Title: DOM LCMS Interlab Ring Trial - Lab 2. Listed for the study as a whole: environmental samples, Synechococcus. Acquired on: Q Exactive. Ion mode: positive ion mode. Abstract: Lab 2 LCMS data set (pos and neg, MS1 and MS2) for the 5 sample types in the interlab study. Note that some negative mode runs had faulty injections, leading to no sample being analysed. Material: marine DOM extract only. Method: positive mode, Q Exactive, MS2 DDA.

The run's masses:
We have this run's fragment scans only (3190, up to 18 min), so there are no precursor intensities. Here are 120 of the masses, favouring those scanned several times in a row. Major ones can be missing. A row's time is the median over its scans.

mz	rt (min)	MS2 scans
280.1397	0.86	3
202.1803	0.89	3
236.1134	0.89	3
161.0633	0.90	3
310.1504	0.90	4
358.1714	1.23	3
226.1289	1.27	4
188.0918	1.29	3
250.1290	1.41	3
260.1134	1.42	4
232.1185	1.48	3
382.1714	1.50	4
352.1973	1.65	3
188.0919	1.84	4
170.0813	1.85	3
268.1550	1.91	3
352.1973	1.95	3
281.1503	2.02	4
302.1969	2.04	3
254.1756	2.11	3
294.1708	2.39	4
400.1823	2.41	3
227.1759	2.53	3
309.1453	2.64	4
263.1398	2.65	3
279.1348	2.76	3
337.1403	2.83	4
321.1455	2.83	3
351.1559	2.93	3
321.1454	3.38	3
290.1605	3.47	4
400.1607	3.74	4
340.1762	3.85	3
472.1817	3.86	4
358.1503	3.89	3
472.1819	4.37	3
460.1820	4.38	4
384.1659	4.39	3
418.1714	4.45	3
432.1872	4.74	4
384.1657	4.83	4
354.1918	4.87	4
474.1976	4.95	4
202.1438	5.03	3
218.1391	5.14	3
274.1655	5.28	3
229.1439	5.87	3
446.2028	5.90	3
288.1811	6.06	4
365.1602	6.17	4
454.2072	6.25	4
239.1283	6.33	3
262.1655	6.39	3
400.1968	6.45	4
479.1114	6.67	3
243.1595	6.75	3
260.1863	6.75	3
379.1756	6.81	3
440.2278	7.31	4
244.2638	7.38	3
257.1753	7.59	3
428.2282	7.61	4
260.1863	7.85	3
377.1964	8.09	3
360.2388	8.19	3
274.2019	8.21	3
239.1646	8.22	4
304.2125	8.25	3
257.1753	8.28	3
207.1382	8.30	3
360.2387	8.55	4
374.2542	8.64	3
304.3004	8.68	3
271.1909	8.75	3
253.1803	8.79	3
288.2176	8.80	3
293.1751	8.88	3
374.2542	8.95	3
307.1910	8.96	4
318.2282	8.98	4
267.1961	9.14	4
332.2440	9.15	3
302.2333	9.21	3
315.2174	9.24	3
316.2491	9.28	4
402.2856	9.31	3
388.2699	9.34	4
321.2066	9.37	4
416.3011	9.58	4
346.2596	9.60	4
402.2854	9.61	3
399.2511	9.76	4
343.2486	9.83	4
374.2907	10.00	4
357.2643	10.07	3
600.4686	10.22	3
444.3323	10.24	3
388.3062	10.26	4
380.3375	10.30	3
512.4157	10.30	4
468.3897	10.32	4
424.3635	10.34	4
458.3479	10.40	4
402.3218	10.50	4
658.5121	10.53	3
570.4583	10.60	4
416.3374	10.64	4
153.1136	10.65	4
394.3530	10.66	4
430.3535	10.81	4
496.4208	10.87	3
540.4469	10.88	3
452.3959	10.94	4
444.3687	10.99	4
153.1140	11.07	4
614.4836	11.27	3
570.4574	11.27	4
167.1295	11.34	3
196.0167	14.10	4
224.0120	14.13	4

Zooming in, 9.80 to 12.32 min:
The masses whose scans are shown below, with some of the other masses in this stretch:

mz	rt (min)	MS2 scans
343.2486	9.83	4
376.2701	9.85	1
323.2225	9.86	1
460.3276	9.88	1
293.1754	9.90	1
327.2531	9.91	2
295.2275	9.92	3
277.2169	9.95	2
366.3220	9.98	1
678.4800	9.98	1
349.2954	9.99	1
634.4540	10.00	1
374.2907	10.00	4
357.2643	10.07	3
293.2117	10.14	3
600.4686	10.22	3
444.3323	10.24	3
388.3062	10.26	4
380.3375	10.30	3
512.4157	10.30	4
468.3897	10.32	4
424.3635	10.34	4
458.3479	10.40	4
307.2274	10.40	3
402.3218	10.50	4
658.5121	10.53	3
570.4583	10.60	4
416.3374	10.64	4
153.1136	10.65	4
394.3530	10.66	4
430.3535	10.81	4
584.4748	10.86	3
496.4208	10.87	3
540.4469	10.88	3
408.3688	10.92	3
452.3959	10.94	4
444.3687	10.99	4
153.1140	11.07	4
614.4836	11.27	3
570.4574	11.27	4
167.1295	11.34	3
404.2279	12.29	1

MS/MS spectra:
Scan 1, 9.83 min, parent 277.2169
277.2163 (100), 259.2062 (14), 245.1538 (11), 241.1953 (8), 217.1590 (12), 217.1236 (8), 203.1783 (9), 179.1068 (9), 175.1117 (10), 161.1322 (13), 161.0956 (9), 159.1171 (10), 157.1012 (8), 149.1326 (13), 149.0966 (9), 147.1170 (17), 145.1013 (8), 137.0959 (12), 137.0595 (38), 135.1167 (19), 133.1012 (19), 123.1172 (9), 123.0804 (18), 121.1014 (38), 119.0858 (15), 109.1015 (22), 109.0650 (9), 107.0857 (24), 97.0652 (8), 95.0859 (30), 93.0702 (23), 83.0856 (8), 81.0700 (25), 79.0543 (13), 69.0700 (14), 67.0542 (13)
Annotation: Ion formula C18H29O2+; adduct and structure open. Possibly formed in the source.
Peak assignments: 67.0542 C5H7+; 69.0700 C5H9+; 79.0543 C6H7+; 81.0700 C6H9+; 83.0856 C6H11+; 93.0702 C7H9+; 95.0859 C7H11+; 97.0652 C6H9O+; 107.0857 C8H11+; 109.0650 C7H9O+; 109.1015 C8H13+; 119.0858 C9H11+; 121.1014 C9H13+; 123.1172 C9H15+; 133.1012 C10H13+; 135.1167 C10H15+; 137.0595 C8H9O2+; 137.0959 C9H13O+; 145.1013 C11H13+; 147.1170 C11H15+; 149.0966 C10H13O+; 149.1326 C11H17+; 159.1171 C12H15+; 161.0956 C11H13O+; 161.1322 C12H17+; 175.1117 C12H15O+; 179.1068 C11H15O2+; 217.1590 C15H21O+; 241.1953 C18H25+; 259.2062 C18H27O+; 277.2163 C18H29O2+ precursor

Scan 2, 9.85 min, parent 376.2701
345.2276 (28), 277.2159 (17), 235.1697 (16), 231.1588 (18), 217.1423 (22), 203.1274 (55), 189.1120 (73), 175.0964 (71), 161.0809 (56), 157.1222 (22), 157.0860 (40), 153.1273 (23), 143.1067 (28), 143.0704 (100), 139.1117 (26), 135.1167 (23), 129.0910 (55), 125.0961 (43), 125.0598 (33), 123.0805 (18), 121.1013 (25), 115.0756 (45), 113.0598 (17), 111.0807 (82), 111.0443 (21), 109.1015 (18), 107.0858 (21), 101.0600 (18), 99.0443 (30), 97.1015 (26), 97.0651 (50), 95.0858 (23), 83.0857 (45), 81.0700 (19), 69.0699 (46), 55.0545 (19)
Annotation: Likely formula C19H34O6 ([M+NH4]+, ion C19H38NO6+). Likely class: Fatty Acyls.
Peak assignments: 55.0545 C4H7+; 69.0699 C5H9+; 81.0700 C6H9+; 83.0857 C6H11+; 95.0858 C7H11+; 97.0651 C6H9O+; 97.1015 C7H13+; 99.0443 C5H7O2+; 101.0600 C5H9O2+; 107.0858 C8H11+; 109.1015 C8H13+; 111.0443 C6H7O2+; 111.0807 C7H11O+; 113.0598 C6H9O2+; 115.0756 C6H11O2+; 121.1013 C9H13+; 125.0598 C7H9O2+; 125.0961 C8H13O+; 129.0910 C7H13O2+; 135.1167 C10H15+; 139.1117 C9H15O+; 143.0704 C7H11O3+; 143.1067 C8H15O2+; 153.1273 C10H17O+; 157.0860 C8H13O3+; 157.1222 C9H17O2+; 161.0809 C7H13O4+; 175.0964 C8H15O4+; 189.1120 C9H17O4+; 203.1274 C10H19O4+; 231.1588 C12H23O4+; 277.2159 C18H29O2+; 345.2276 C18H33O6+

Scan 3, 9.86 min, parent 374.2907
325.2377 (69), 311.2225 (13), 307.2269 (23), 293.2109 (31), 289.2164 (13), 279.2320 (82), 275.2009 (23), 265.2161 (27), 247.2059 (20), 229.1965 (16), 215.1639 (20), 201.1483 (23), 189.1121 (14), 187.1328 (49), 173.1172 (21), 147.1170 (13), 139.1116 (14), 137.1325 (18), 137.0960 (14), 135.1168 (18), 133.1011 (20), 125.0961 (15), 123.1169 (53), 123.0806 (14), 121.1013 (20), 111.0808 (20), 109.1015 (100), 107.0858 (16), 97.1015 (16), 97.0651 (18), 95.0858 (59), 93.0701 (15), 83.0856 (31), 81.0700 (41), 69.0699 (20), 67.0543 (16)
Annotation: Likely formula C20H36O5 ([M+NH4]+, ion C20H40NO5+).
Peak assignments: 67.0543 C5H7+; 69.0699 C5H9+; 81.0700 C6H9+; 83.0856 C6H11+; 93.0701 C7H9+; 95.0858 C7H11+; 97.0651 C6H9O+; 97.1015 C7H13+; 107.0858 C8H11+; 109.1015 C8H13+; 111.0808 C7H11O+; 121.1013 C9H13+; 123.1169 C9H15+; 125.0961 C8H13O+; 133.1011 C10H13+; 135.1168 C10H15+; 137.0960 C9H13O+; 137.1325 C10H17+; 139.1116 C9H15O+; 147.1170 C11H15+; 173.1172 C9H17O3+; 187.1328 C10H19O3+; 189.1121 C9H17O4+; 201.1483 C11H21O3+; 215.1639 C12H23O3+; 229.1965 C17H25+; 247.2059 C17H27O+; 265.2161 C17H29O2+; 275.2009 C18H27O2+; 279.2320 C18H31O2+; 289.2164 C19H29O2+; 293.2109 C18H29O3+; 307.2269 C19H31O3+; 311.2225 C18H31O4+; 325.2377 C19H33O4+

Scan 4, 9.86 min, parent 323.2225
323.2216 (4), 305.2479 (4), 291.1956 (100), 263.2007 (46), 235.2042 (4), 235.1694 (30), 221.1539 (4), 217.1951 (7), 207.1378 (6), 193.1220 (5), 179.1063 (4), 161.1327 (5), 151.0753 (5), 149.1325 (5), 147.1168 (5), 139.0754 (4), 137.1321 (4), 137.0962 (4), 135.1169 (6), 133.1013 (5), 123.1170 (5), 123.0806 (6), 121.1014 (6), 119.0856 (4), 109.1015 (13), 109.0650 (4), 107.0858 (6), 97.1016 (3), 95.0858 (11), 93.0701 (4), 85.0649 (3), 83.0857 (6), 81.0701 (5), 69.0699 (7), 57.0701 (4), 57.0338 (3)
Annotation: Likely formula C19H30O4 ([M+H]+, ion C19H31O4+).
Peak assignments: 69.0699 C5H9+; 81.0701 C6H9+; 83.0857 C6H11+; 93.0701 C7H9+; 95.0858 C7H11+; 107.0858 C8H11+; 109.1015 C8H13+; 119.0856 C9H11+; 121.1014 C9H13+; 123.1170 C9H15+; 133.1013 C10H13+; 135.1169 C10H15+; 147.1168 C11H15+; 149.1325 C11H17+; 151.0753 C9H11O2+; 161.1327 C12H17+; 179.1063 C11H15O2+; 193.1220 C12H17O2+; 207.1378 C13H19O2+; 217.1951 C16H25+; 221.1539 C14H21O2+; 235.1694 C15H23O2+; 263.2007 C17H27O2+; 291.1956 C18H27O3+; 323.2216 C19H31O4+ precursor

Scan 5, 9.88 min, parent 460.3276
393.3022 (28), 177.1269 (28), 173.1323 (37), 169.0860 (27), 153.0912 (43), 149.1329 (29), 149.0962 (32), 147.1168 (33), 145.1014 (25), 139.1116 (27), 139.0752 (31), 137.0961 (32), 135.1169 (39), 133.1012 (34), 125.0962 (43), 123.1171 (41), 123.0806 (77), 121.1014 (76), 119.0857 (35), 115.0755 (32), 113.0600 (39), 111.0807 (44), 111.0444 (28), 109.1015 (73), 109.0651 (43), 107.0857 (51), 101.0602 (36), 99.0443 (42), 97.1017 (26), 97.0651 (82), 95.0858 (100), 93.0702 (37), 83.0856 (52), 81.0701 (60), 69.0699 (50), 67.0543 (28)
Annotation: Likely formula C24H42O7 ([M+NH4]+, ion C24H46NO7+).
Peak assignments: 67.0543 C5H7+; 69.0699 C5H9+; 81.0701 C6H9+; 83.0856 C6H11+; 93.0702 C7H9+; 95.0858 C7H11+; 97.0651 C6H9O+; 97.1017 C7H13+; 99.0443 C5H7O2+; 101.0602 C5H9O2+; 107.0857 C8H11+; 109.0651 C7H9O+; 109.1015 C8H13+; 111.0444 C6H7O2+; 111.0807 C7H11O+; 113.0600 C6H9O2+; 115.0755 C6H11O2+; 119.0857 C9H11+; 121.1014 C9H13+; 123.1171 C9H15+; 125.0962 C8H13O+; 133.1012 C10H13+; 135.1169 C10H15+; 137.0961 C9H13O+; 139.0752 C8H11O2+; 139.1116 C9H15O+; 145.1014 C11H13+; 147.1168 C11H15+; 149.0962 C10H13O+; 149.1329 C11H17+; 153.0912 C9H13O2+; 169.0860 C9H13O3+; 173.1323 C13H17+; 177.1269 C12H17O+

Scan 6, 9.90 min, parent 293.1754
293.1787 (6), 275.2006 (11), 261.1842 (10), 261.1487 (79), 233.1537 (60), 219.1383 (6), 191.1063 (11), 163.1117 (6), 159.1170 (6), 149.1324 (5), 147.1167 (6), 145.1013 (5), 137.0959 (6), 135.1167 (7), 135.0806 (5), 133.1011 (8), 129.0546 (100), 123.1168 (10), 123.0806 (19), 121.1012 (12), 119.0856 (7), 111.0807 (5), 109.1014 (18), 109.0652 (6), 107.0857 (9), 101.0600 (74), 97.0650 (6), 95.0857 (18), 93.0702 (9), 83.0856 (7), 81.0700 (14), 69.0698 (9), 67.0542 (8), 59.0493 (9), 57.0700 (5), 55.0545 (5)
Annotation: Ion formula C17H25O4+; adduct and structure open. Possibly formed in the source.
Peak assignments: 55.0545 C4H7+; 57.0700 C4H9+; 59.0493 C3H7O+; 67.0542 C5H7+; 69.0698 C5H9+; 81.0700 C6H9+; 83.0856 C6H11+; 93.0702 C7H9+; 95.0857 C7H11+; 97.0650 C6H9O+; 101.0600 C5H9O2+; 107.0857 C8H11+; 109.0652 C7H9O+; 109.1014 C8H13+; 111.0807 C7H11O+; 119.0856 C9H11+; 121.1012 C9H13+; 123.1168 C9H15+; 129.0546 C6H9O3+; 133.1011 C10H13+; 135.0806 C9H11O+; 135.1167 C10H15+; 137.0959 C9H13O+; 145.1013 C11H13+; 147.1167 C11H15+; 149.1324 C11H17+; 159.1170 C12H15+; 163.1117 C11H15O+; 191.1063 C12H15O2+; 219.1383 C14H19O2+; 233.1537 C15H21O2+; 261.1487 C16H21O3+

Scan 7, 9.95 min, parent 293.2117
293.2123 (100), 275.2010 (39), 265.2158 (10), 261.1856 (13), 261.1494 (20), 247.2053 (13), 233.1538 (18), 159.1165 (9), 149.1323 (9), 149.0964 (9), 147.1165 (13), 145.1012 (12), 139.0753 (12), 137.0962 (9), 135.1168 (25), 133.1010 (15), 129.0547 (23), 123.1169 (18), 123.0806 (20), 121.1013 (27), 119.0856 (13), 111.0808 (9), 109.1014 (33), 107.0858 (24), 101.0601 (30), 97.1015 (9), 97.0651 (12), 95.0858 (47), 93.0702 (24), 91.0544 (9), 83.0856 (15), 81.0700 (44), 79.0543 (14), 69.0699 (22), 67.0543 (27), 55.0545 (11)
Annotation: Ion formula C18H29O3+; adduct and structure open. Likely class: Fatty Acyls.
Peak assignments: 55.0545 C4H7+; 67.0543 C5H7+; 69.0699 C5H9+; 79.0543 C6H7+; 81.0700 C6H9+; 83.0856 C6H11+; 91.0544 C7H7+; 93.0702 C7H9+; 95.0858 C7H11+; 97.0651 C6H9O+; 97.1015 C7H13+; 101.0601 C5H9O2+; 107.0858 C8H11+; 109.1014 C8H13+; 111.0808 C7H11O+; 119.0856 C9H11+; 121.1013 C9H13+; 123.1169 C9H15+; 129.0547 C6H9O3+; 133.1010 C10H13+; 135.1168 C10H15+; 137.0962 C9H13O+; 139.0753 C8H11O2+; 145.1012 C11H13+; 147.1165 C11H15+; 149.0964 C10H13O+; 149.1323 C11H17+; 159.1165 C12H15+; 233.1538 C15H21O2+; 247.2053 C17H27O+; 261.1856 C17H25O2+; 265.2158 C17H29O2+; 275.2010 C18H27O2+; 293.2123 C18H29O3+ precursor

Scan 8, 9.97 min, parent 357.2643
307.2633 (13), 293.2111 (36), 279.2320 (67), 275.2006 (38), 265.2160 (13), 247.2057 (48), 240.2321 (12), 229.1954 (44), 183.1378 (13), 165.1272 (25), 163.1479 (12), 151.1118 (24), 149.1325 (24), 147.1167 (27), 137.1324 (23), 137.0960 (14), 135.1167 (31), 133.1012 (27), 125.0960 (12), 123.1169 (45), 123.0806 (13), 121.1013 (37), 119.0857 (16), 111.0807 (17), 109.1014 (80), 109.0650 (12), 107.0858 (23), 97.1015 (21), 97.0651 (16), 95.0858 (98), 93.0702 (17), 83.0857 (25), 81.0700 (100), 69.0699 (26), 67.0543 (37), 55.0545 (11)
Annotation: Comes out with scan 3, and together they fit one molecule, C20H36O5, as [M+NH4]+ there and [M+H]+ here. That would make the ion C20H37O5+.
Peak assignments: 55.0545 C4H7+; 67.0543 C5H7+; 69.0699 C5H9+; 81.0700 C6H9+; 83.0857 C6H11+; 93.0702 C7H9+; 95.0858 C7H11+; 97.0651 C6H9O+; 97.1015 C7H13+; 107.0858 C8H11+; 109.0650 C7H9O+; 109.1014 C8H13+; 111.0807 C7H11O+; 119.0857 C9H11+; 121.1013 C9H13+; 123.1169 C9H15+; 125.0960 C8H13O+; 133.1012 C10H13+; 135.1167 C10H15+; 137.0960 C9H13O+; 137.1324 C10H17+; 147.1167 C11H15+; 149.1325 C11H17+; 151.1118 C10H15O+; 163.1479 C12H19+; 165.1272 C11H17O+; 183.1378 C11H19O2+; 229.1954 C17H25+; 247.2057 C17H27O+; 265.2160 C17H29O2+; 275.2006 C18H27O2+; 279.2320 C18H31O2+; 293.2111 C18H29O3+

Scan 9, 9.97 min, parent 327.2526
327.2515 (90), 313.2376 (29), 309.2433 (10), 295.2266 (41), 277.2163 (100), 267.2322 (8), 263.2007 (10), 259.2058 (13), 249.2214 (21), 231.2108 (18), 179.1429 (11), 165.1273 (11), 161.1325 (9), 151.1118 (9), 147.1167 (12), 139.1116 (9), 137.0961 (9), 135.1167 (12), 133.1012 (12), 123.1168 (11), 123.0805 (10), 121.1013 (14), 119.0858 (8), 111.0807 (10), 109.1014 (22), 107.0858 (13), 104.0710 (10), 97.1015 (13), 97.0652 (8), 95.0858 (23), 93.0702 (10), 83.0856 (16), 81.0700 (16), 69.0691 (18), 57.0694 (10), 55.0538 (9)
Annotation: Ion formula C19H35O4+; adduct and structure open.
Peak assignments: 55.0538 C4H7+; 57.0694 C4H9+; 69.0691 C5H9+; 81.0700 C6H9+; 83.0856 C6H11+; 93.0702 C7H9+; 95.0858 C7H11+; 97.0652 C6H9O+; 97.1015 C7H13+; 107.0858 C8H11+; 109.1014 C8H13+; 111.0807 C7H11O+; 119.0858 C9H11+; 121.1013 C9H13+; 123.1168 C9H15+; 133.1012 C10H13+; 135.1167 C10H15+; 137.0961 C9H13O+; 139.1116 C9H15O+; 147.1167 C11H15+; 151.1118 C10H15O+; 161.1325 C12H17+; 165.1273 C11H17O+; 179.1429 C12H19O+; 231.2108 C17H27+; 249.2214 C17H29O+; 259.2058 C18H27O+; 263.2007 C17H27O2+; 267.2322 C17H31O2+; 277.2163 C18H29O2+; 295.2266 C18H31O3+; 309.2433 C19H33O3+; 313.2376 C18H33O4+; 327.2515 C19H35O4+ precursor

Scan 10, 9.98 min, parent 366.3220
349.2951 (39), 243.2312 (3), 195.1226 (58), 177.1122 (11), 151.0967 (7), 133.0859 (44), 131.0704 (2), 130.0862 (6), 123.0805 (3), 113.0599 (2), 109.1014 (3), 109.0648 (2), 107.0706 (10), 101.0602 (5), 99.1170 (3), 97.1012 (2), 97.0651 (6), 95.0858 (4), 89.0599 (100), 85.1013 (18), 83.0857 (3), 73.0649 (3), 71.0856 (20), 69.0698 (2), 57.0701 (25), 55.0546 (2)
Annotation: Likely formula C19H40O5 ([M+NH4]+, ion C19H44NO5+). Likely class: Organooxygen compounds.
Peak assignments: 57.0701 C4H9+; 71.0856 C5H11+; 85.1013 C6H13+; 97.0651 C6H9O+; 101.0602 C5H9O2+; 107.0706 C4H11O3+; 151.0967 C6H15O4+; 195.1226 C8H19O5+; 349.2951 C19H41O5+
Possible structures for C19H40O5 [M+NH4]+ (probability): 2-[2-[2-(2-undecoxyethoxy)ethoxy]ethoxy]ethanol, CCCCCCCCCCCOCCOCCOCCOCCO (0.50); 2-[2-[2-[2-(9-methyldecoxy)ethoxy]ethoxy]ethoxy]ethanol, CC(C)CCCCCCCCOCCOCCOCCOCCO (0.04); not listed (0.46)

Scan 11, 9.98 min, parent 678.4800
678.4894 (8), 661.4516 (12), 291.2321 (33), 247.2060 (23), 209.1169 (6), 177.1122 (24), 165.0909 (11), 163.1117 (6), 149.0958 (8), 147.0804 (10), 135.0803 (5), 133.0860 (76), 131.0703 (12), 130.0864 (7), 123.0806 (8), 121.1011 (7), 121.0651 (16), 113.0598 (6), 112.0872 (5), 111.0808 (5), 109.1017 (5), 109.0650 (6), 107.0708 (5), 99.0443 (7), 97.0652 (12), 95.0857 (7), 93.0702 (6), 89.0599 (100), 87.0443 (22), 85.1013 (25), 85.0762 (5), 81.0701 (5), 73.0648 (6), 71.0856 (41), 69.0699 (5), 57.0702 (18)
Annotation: Ion formula C35H68NO11+; adduct and structure open.
Peak assignments: 57.0702 C4H9+; 69.0699 C5H9+; 71.0856 C5H11+; 73.0648 C4H9O+; 81.0701 C6H9+; 85.1013 C6H13+; 87.0443 C4H7O2+; 89.0599 C4H9O2+; 93.0702 C7H9+; 95.0857 C7H11+; 97.0652 C6H9O+; 99.0443 C5H7O2+; 107.0708 C4H11O3+; 109.0650 C7H9O+; 109.1017 C8H13+; 111.0808 C7H11O+; 113.0598 C6H9O2+; 121.0651 C8H9O+; 121.1011 C9H13+; 131.0703 C6H11O3+; 133.0860 C6H13O3+; 135.0803 C9H11O+; 147.0804 C10H11O+; 149.0958 C10H13O+; 163.1117 C11H15O+; 165.0909 C10H13O2+; 177.1122 C8H17O4+; 209.1169 C12H17O3+; 247.2060 C17H27O+; 291.2321 C19H31O2+; 661.4516 C35H65O11+

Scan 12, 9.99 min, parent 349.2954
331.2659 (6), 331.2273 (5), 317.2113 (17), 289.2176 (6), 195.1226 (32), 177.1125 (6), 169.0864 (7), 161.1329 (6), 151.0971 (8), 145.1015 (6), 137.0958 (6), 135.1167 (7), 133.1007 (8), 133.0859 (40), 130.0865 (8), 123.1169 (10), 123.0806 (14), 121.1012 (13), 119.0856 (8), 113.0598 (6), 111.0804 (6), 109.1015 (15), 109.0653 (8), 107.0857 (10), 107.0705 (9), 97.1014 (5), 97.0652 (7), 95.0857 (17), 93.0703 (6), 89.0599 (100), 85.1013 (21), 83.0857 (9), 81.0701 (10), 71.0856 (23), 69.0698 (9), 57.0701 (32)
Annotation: Appears at about the same time as scan 10, and the two masses fit one molecule, C19H40O5, as [M+NH4]+ there and [M+H]+ here. The ion is then C19H41O5+.
Peak assignments: 57.0701 C4H9+; 69.0698 C5H9+; 71.0856 C5H11+; 81.0701 C6H9+; 83.0857 C6H11+; 85.1013 C6H13+; 93.0703 C7H9+; 95.0857 C7H11+; 97.0652 C6H9O+; 97.1014 C7H13+; 107.0705 C4H11O3+; 107.0857 C8H11+; 109.0653 C7H9O+; 109.1015 C8H13+; 111.0804 C7H11O+; 113.0598 C6H9O2+; 119.0856 C9H11+; 121.1012 C9H13+; 123.1169 C9H15+; 133.1007 C10H13+; 135.1167 C10H15+; 137.0958 C9H13O+; 145.1015 C11H13+; 151.0971 C6H15O4+; 161.1329 C12H17+; 195.1226 C8H19O5+
Possible structures for C19H40O5 [M+H]+ (probability): 2-[2-[2-(2-undecoxyethoxy)ethoxy]ethoxy]ethanol, CCCCCCCCCCCOCCOCCOCCOCCO (0.43); not listed (0.57)

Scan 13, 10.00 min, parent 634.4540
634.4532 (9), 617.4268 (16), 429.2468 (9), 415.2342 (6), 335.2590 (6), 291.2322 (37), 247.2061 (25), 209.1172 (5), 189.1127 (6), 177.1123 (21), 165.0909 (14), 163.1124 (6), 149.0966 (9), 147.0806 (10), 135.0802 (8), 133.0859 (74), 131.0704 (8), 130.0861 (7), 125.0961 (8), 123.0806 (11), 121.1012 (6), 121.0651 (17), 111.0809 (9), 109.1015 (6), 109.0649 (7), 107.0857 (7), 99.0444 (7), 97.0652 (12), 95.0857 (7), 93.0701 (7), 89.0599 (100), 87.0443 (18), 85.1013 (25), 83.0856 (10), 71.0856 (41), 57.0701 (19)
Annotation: Ion formula C33H64NO10+; adduct and structure open.
Peak assignments: 57.0701 C4H9+; 71.0856 C5H11+; 83.0856 C6H11+; 85.1013 C6H13+; 87.0443 C4H7O2+; 89.0599 C4H9O2+; 93.0701 C7H9+; 95.0857 C7H11+; 97.0652 C6H9O+; 99.0444 C5H7O2+; 107.0857 C8H11+; 109.0649 C7H9O+; 109.1015 C8H13+; 111.0809 C7H11O+; 121.0651 C8H9O+; 121.1012 C9H13+; 125.0961 C8H13O+; 131.0704 C6H11O3+; 133.0859 C6H13O3+; 135.0802 C9H11O+; 147.0806 C10H11O+; 149.0966 C10H13O+; 163.1124 C11H15O+; 165.0909 C10H13O2+; 177.1123 C8H17O4+; 189.1127 C9H17O4+; 209.1172 C12H17O3+; 247.2061 C17H27O+; 291.2322 C19H31O2+; 335.2590 C21H35O3+; 617.4268 C33H61O10+; 634.4532 C33H64NO10+ precursor

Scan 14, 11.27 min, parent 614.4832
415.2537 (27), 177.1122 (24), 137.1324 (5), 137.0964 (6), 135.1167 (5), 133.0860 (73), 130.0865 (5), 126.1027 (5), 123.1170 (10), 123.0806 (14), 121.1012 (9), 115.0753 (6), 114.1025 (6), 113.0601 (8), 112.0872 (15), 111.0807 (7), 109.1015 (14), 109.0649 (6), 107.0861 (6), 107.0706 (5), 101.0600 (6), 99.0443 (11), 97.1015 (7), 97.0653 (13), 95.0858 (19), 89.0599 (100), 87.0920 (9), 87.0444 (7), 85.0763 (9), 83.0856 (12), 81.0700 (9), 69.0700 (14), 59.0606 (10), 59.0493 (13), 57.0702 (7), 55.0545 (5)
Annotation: Likely formula C31H64O10 ([M+NH4]+, ion C31H68NO10+). Likely class: Organooxygen compounds. This scan alone may not settle the call.
Peak assignments: 55.0545 C4H7+; 57.0702 C4H9+; 59.0493 C3H7O+; 69.0700 C5H9+; 81.0700 C6H9+; 83.0856 C6H11+; 87.0444 C4H7O2+; 89.0599 C4H9O2+; 95.0858 C7H11+; 97.0653 C6H9O+; 97.1015 C7H13+; 99.0443 C5H7O2+; 101.0600 C5H9O2+; 107.0706 C4H11O3+; 107.0861 C8H11+; 109.0649 C7H9O+; 109.1015 C8H13+; 111.0807 C7H11O+; 113.0601 C6H9O2+; 115.0753 C6H11O2+; 121.1012 C9H13+; 123.1170 C9H15+; 133.0860 C6H13O3+; 135.1167 C10H15+; 137.0964 C9H13O+; 137.1324 C10H17+; 177.1122 C8H17O4+; 415.2537 C18H39O10+
Possible structures for C31H64O10 [M+NH4]+ (probability): CCCCCCCCCCCCCOCCOCCOCCOCCOCCOCCOCCOCCOCCO (0.28); not listed (0.72)

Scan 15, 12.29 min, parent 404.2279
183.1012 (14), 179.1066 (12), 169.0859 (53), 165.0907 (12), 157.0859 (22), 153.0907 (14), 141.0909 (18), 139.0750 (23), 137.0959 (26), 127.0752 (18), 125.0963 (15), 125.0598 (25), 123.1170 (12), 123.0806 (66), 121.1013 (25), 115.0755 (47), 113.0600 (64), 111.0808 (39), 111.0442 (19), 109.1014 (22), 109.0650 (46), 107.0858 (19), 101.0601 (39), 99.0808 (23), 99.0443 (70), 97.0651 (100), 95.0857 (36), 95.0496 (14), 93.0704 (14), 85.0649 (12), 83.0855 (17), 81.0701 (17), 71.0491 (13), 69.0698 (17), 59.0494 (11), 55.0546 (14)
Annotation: Likely formula C19H30O8 ([M+NH4]+, ion C19H34NO8+).
Peak assignments: 55.0546 C4H7+; 59.0494 C3H7O+; 69.0698 C5H9+; 71.0491 C4H7O+; 81.0701 C6H9+; 83.0855 C6H11+; 85.0649 C5H9O+; 93.0704 C7H9+; 95.0496 C6H7O+; 95.0857 C7H11+; 97.0651 C6H9O+; 99.0443 C5H7O2+; 99.0808 C6H11O+; 101.0601 C5H9O2+; 107.0858 C8H11+; 109.0650 C7H9O+; 109.1014 C8H13+; 111.0442 C6H7O2+; 111.0808 C7H11O+; 113.0600 C6H9O2+; 115.0755 C6H11O2+; 121.1013 C9H13+; 123.1170 C9H15+; 125.0598 C7H9O2+; 125.0963 C8H13O+; 127.0752 C7H11O2+; 137.0959 C9H13O+; 139.0750 C8H11O2+; 141.0909 C8H13O2+; 153.0907 C9H13O2+; 157.0859 C8H13O3+; 165.0907 C10H13O2+; 169.0859 C9H13O3+; 179.1066 C11H15O2+; 183.1012 C10H15O3+

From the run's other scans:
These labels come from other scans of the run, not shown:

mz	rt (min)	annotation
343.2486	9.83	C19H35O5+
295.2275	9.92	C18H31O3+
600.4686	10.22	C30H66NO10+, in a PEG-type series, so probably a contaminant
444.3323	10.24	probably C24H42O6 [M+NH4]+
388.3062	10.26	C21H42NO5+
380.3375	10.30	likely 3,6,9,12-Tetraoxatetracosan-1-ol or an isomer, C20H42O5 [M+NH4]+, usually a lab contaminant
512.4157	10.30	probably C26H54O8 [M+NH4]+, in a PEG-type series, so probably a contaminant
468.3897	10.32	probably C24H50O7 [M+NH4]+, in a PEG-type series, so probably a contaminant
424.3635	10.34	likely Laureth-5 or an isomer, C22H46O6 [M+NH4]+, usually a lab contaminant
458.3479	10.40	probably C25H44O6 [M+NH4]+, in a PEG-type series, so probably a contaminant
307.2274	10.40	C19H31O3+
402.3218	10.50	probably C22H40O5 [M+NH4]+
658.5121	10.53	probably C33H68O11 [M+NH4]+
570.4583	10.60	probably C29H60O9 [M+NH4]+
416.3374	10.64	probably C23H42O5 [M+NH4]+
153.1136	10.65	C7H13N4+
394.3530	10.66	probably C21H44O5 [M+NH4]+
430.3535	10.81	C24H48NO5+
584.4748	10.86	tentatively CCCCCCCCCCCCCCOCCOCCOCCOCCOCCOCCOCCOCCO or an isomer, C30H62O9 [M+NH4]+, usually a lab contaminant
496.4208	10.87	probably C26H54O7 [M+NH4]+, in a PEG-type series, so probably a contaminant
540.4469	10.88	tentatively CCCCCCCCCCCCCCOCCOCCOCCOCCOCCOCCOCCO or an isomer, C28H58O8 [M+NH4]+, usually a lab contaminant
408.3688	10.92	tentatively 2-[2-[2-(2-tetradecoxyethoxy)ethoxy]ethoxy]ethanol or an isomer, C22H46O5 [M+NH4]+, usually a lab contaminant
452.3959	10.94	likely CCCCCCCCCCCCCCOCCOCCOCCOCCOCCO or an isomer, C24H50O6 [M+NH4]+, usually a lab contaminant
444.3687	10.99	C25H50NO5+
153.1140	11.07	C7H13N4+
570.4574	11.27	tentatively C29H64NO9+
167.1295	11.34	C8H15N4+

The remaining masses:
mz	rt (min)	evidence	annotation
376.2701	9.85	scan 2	probably C19H34O6 [M+NH4]+
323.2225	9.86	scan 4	probably C19H30O4 [M+H]+
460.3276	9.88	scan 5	probably C24H42O7 [M+NH4]+
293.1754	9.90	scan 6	C17H25O4+
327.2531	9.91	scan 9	C19H35O4+
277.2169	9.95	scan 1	C18H29O2+
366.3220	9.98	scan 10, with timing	probably [M+NH4]+ of the molecule that gives 349.2954 (C19H40O5)
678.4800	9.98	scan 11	C35H68NO11+, in a PEG-type series, so probably a contaminant
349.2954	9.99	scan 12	probably C19H40O5 [M+H]+
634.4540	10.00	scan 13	C33H64NO10+, in a PEG-type series, so probably a contaminant
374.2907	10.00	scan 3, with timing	probably [M+NH4]+ of the molecule that gives 357.2643 (C20H36O5)
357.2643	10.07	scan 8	probably C20H36O5 [M+H]+
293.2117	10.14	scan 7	C18H29O3+
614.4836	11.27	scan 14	probably C31H64O10 [M+NH4]+
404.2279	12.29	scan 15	probably C19H30O8 [M+NH4]+

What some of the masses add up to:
- At 9.99 min, 2 masses probably come from one molecule, C19H40O5: 349.2954 [M+H]+ and 366.3220 [M+NH4]+.
- At 10.07 min, 2 masses probably come from one molecule, C20H36O5: 357.2643 [M+H]+ and 374.2907 [M+NH4]+.